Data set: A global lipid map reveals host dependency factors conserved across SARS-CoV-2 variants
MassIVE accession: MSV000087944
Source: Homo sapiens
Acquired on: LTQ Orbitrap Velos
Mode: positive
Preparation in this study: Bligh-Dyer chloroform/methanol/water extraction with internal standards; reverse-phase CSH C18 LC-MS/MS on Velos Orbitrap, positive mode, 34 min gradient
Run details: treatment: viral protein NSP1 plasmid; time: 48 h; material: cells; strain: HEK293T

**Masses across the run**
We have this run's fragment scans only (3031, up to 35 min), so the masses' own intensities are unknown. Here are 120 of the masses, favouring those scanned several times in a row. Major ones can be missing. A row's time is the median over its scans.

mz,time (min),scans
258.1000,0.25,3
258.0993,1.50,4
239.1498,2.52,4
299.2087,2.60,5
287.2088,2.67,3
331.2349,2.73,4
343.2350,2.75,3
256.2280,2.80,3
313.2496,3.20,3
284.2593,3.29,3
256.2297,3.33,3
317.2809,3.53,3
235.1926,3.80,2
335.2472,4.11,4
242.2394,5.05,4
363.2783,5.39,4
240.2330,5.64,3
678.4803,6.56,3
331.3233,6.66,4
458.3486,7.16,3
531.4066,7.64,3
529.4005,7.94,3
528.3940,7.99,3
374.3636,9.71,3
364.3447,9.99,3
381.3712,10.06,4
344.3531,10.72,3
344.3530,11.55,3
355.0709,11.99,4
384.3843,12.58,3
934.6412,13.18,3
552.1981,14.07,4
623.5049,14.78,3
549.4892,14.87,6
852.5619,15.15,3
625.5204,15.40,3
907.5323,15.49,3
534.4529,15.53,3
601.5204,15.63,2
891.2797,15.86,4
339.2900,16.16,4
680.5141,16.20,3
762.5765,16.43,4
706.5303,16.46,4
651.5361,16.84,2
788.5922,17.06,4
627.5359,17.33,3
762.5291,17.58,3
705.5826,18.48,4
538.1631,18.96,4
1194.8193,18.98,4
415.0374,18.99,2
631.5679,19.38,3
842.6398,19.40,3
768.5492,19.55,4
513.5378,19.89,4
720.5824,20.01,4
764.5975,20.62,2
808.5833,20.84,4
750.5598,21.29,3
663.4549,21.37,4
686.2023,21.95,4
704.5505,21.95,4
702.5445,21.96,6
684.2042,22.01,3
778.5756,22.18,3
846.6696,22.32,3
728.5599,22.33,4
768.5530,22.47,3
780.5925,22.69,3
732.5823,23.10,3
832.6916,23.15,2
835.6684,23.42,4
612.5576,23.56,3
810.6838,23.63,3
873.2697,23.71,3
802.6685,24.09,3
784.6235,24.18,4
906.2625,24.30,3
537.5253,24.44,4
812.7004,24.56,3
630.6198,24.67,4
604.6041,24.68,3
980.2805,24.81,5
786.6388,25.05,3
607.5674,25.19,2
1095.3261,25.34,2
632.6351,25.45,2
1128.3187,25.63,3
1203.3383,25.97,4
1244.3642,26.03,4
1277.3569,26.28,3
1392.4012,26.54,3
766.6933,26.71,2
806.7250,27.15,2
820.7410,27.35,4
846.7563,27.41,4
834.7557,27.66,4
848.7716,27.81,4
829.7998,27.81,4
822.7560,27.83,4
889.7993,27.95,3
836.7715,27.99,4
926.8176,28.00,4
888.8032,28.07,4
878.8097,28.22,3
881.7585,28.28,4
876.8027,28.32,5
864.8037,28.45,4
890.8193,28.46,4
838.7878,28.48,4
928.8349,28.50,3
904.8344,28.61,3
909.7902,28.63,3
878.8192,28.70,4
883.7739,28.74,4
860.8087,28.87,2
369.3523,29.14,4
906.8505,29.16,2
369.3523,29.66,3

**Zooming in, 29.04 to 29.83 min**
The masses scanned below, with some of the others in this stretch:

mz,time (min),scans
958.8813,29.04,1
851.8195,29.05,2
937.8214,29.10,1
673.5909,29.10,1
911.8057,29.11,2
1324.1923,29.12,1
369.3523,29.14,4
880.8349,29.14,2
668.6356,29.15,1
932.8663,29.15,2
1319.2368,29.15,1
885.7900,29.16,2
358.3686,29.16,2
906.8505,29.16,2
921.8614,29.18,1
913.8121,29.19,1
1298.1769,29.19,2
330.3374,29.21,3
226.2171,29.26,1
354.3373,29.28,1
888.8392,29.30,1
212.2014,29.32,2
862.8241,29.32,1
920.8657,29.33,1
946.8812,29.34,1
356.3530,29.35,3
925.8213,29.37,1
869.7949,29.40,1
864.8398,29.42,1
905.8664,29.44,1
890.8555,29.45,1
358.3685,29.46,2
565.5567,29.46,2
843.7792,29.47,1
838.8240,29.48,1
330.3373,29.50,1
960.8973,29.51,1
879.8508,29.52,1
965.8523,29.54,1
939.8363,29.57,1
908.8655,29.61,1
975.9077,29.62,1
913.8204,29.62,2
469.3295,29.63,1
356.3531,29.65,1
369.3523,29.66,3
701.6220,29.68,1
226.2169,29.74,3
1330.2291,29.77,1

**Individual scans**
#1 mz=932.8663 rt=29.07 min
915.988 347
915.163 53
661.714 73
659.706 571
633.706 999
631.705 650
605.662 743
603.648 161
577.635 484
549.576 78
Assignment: Tentative composition C59H114NO6+.

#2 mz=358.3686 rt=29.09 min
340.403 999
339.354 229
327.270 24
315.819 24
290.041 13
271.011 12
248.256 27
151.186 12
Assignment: Composition C22H48NO2+; not identified further. Much of the strong signal is not assigned to this ion.

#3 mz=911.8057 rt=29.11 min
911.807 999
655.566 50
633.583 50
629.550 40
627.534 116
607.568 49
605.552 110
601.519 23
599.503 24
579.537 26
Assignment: Ion C57H108NaO6+, likely [M+Na]+ of C57H108O6; structure open.
Peaks:
- m/z 911.807 C57H108NaO6+ precursor
- m/z 655.566 C41H76NaO4+
- m/z 633.583 C41H77O4+
- m/z 627.534 C39H72NaO4+
- m/z 607.568 C39H75O4+
- m/z 605.552 C39H73O4+
- m/z 599.503 C37H68NaO4+
- m/z 579.537 C37H71O4+

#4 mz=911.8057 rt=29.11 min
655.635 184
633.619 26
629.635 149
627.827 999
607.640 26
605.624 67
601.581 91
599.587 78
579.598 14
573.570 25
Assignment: Tentative composition C57H108NaO6+. This scan alone may not settle the call. Much of the strong signal is not assigned to this ion.

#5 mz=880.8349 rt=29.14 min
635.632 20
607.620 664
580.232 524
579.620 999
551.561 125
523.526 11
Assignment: Tentative composition C55H110NO6+. This scan alone may not settle the call.

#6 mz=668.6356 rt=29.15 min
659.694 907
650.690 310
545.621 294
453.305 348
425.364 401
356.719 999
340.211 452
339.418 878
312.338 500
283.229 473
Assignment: Tentative composition C45H82NO2+. This scan alone may not settle the call. Much of the strong signal is not assigned to this ion.

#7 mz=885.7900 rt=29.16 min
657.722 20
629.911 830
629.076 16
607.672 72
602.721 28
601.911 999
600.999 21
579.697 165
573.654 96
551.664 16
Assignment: Composition C55H106NaO6+; not identified further. This scan alone may not settle the call. Much of the strong signal is not assigned to this ion.

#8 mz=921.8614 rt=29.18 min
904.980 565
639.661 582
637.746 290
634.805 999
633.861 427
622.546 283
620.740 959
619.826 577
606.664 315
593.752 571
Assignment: Tentative composition C57H113N2O6+. This ion alone may not settle the call.

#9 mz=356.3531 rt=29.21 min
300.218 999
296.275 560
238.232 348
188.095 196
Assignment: Composition C22H46NO2+; not identified further. Much of the strong signal is not assigned to this ion.

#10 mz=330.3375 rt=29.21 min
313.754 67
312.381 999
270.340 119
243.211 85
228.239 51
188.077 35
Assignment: Tentative composition C20H44NO2+. Much of the strong signal is not assigned to this ion.

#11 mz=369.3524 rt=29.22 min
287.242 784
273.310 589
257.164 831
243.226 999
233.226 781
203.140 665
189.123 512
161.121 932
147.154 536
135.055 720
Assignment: Composition C27H45+; not identified further. This scan alone may not settle the call. Much of the strong signal is not assigned to this ion.

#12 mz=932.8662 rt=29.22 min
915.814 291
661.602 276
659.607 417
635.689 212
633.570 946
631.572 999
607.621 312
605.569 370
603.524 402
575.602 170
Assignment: Composition C59H114NO6+; not identified further. Class: Glycerolipids.
Peaks:
- m/z 661.602 C42H79NO4+•
- m/z 633.570 C40H75NO4+•
- m/z 603.524 C38H69NO4+•

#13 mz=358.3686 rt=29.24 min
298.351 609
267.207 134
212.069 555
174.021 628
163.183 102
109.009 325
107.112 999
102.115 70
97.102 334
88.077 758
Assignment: Tentative composition C22H48NO2+. Much of the strong signal is not assigned to this ion.

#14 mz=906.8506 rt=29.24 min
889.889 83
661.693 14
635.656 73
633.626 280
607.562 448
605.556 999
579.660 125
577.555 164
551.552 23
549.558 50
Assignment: Comes out with scan 3, and the two masses fit one molecule, C57H108O6, as [M+Na]+ there and [M+NH4]+ here. So this ion is probably C57H112NO6+.

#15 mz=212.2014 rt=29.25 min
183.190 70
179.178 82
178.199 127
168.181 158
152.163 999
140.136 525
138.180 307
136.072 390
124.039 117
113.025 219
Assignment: Tentative composition C13H26NO+. Much of the strong signal is not assigned to this ion.

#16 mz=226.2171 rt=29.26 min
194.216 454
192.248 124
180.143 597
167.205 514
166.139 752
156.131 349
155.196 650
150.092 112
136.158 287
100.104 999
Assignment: Tentative composition C14H28NO+. This scan alone may not settle the call. Much of the strong signal is not assigned to this ion.

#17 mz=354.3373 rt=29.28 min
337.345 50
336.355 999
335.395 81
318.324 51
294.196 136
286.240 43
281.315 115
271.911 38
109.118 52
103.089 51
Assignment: Tentative composition C22H44NO2+. This scan alone may not settle the call. Much of the strong signal is not assigned to this ion.

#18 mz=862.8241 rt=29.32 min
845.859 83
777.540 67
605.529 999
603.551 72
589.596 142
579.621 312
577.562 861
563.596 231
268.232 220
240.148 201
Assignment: Tentative composition C55H108NO5+. This scan alone may not settle the call.

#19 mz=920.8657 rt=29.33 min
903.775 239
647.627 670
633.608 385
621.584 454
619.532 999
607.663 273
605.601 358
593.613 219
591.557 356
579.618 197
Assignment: Tentative composition C58H114NO6+.

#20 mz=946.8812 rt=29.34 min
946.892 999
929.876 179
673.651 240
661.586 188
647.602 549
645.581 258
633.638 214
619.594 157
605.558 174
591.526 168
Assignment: Composition C60H116NO6+; not identified further.

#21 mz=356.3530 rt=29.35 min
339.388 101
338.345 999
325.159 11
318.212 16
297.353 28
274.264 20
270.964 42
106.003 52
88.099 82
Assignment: Composition C22H46NO2+; not identified further.

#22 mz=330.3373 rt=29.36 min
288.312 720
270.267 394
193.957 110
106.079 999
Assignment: Composition C20H44NO2+; not identified further. Much of the strong signal is not assigned to this ion.

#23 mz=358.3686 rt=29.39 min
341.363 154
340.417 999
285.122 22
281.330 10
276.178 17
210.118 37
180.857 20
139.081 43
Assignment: Tentative composition C22H48NO2+.

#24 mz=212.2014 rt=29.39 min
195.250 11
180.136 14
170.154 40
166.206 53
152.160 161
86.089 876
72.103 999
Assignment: Tentative composition C13H26NO+. Much of the strong signal is not assigned to this ion.

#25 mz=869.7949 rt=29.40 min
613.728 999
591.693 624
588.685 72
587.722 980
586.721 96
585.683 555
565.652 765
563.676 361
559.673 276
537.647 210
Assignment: Tentative composition C55H106NaO5+. This ion alone may not settle the call.

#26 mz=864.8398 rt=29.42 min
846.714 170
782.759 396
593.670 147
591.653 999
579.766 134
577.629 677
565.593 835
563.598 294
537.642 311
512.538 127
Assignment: Tentative composition C55H110NO5+.

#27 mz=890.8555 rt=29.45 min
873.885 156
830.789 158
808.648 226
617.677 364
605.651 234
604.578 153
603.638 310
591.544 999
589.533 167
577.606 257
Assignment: Tentative composition C57H112NO5+. This scan alone may not settle the call.

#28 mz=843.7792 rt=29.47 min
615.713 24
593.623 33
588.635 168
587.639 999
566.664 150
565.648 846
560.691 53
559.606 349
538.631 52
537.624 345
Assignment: Tentative composition C53H104NaO5+. This ion alone may not settle the call.

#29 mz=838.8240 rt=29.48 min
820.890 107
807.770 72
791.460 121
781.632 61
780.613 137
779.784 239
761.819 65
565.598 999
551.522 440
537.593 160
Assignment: Tentative composition C53H108NO5+.

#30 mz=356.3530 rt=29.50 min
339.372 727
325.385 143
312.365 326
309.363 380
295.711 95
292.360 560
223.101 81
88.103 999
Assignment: Composition C22H46NO2+; not identified further. Much of the strong signal is not assigned to this ion.

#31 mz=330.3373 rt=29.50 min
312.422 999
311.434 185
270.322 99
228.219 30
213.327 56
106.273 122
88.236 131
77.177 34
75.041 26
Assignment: Composition C20H44NO2+; not identified further. Much of the strong signal is not assigned to this ion.

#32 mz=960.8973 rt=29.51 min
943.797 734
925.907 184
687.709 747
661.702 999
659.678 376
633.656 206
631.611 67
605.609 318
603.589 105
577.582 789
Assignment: Tentative composition C61H118NO6+.

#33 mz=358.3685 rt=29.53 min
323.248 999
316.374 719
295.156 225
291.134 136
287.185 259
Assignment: Composition C22H48NO2+; not identified further. Much of the strong signal is not assigned to this ion.

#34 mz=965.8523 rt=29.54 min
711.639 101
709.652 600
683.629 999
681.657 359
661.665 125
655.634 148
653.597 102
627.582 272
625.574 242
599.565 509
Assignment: Tentative composition C61H114NaO6+. This scan alone may not settle the call.

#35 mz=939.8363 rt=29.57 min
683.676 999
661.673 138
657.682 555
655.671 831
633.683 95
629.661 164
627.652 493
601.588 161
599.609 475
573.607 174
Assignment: Tentative composition C59H112NaO6+. This scan alone may not settle the call.

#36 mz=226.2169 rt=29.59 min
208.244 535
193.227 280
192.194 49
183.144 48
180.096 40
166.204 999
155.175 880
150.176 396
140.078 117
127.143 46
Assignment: Tentative composition C14H28NO+. This scan alone may not settle the call. Much of the strong signal is not assigned to this ion.

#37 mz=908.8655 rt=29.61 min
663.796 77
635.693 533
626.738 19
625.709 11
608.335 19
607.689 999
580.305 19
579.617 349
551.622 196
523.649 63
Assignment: Composition C57H114NO6+; not identified further.

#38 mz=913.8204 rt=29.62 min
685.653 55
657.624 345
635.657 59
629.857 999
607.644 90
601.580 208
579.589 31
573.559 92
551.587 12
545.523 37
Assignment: Composition C57H110NaO6+; not identified further. This scan alone may not settle the call.

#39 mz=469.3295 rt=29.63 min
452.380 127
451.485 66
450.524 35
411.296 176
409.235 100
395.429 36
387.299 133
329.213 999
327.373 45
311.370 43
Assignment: Tentative composition C28H46NaO4+.

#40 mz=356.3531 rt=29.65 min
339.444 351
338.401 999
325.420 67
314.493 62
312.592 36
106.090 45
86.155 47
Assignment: Tentative composition C22H46NO2+. This scan alone may not settle the call. Much of the strong signal is not assigned to this ion.

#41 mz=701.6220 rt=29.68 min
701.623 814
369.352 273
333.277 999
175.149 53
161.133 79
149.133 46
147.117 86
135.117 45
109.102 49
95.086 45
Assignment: Tentatively the lipid CE 20:1 (C47H82O2, [M+Na]+).
Peaks:
- m/z 701.623 C47H82NaO2+ precursor
- m/z 369.352 C27H45+
- m/z 333.277 C20H38NaO2+
- m/z 175.149 C13H19+
- m/z 161.133 C12H17+
- m/z 149.133 C11H17+
- m/z 147.117 C11H15+
- m/z 135.117 C10H15+
- m/z 109.102 C8H13+
- m/z 95.086 C7H11+

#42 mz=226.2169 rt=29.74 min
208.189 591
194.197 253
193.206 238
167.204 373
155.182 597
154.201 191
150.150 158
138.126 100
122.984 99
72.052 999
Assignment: Tentative composition C14H28NO+. This scan alone may not settle the call. Much of the strong signal is not assigned to this ion.

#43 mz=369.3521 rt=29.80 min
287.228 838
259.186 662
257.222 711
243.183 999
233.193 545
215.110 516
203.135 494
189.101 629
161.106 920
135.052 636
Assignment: Composition C27H45+; not identified further. This scan alone may not settle the call. Much of the strong signal is not assigned to this ion.

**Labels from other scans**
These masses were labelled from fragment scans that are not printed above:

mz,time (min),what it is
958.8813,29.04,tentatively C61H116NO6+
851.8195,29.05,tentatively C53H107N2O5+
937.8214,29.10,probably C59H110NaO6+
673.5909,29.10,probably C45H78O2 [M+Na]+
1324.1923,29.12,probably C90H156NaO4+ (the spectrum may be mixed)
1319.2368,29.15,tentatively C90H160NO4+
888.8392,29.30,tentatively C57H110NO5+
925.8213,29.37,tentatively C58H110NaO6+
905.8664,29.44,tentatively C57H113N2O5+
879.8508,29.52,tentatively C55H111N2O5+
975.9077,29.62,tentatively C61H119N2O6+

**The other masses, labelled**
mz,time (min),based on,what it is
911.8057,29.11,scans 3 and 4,probably C57H108O6 [M+Na]+
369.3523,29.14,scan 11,probably C27H45+ (the spectrum may be mixed)
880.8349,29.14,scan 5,tentatively C55H110NO6+
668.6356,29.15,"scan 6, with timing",probably [M+NH4]+ of the molecule that gives 673.5909 (C45H78O2)
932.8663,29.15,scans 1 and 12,tentatively C59H114NO6+
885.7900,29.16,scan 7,probably C55H106NaO6+ (the spectrum may be mixed)
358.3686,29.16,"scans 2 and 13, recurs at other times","probably C22H48NO2+ (the spectrum may be mixed) (perhaps background, or a peak's tail)"
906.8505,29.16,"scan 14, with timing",probably [M+NH4]+ of the molecule that gives 911.8057 (C57H108O6)
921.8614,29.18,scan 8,tentatively C57H113N2O6+
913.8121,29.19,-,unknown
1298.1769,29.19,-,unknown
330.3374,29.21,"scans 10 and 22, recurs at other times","tentatively C20H44NO2+ (the spectrum may be mixed) (perhaps background, or a peak's tail)"
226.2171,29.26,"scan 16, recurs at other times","tentatively C14H28NO+ (the spectrum may be mixed) (perhaps background, or a peak's tail)"
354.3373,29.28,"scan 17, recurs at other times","tentatively C22H44NO2+ (the spectrum may be mixed) (perhaps background, or a peak's tail)"
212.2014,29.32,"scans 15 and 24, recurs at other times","tentatively C13H26NO+ (the spectrum may be mixed) (perhaps background, or a peak's tail)"
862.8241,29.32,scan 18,tentatively C55H108NO5+
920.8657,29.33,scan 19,tentatively C58H114NO6+
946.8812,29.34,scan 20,probably C60H116NO6+
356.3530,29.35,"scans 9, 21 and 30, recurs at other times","probably C22H46NO2+ (the spectrum may be mixed) (perhaps background, or a peak's tail)"
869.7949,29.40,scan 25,tentatively C55H106NaO5+
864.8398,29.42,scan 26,tentatively C55H110NO5+
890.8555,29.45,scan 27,tentatively C57H112NO5+
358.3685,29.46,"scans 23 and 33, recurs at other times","tentatively C22H48NO2+ (perhaps background, or a peak's tail)"
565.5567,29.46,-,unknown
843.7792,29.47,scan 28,tentatively C53H104NaO5+
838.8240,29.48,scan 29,tentatively C53H108NO5+
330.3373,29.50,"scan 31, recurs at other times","probably C20H44NO2+ (the spectrum may be mixed) (perhaps background, or a peak's tail)"
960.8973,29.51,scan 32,tentatively C61H118NO6+
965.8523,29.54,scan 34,tentatively C61H114NaO6+
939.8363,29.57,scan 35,tentatively C59H112NaO6+
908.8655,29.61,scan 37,probably C57H114NO6+
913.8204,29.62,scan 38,probably C57H110NaO6+
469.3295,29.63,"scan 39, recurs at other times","tentatively C28H46NaO4+ (perhaps background, or a peak's tail)"
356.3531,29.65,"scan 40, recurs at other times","tentatively C22H46NO2+ (the spectrum may be mixed) (perhaps background, or a peak's tail)"
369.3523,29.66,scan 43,probably C27H45+ (the spectrum may be mixed)
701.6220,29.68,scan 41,"tentatively CE 20:1, C47H82O2 [M+Na]+"
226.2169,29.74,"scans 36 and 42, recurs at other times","tentatively C14H28NO+ (the spectrum may be mixed) (perhaps background, or a peak's tail)"
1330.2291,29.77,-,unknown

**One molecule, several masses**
- At 29.10 min, 2 masses probably come from one molecule, C45H78O2: 673.5909 [M+Na]+ and 668.6356 [M+NH4]+.
- At 29.11 min, 2 masses probably come from one molecule, C57H108O6: 911.8057 [M+Na]+ and 906.8505 [M+NH4]+.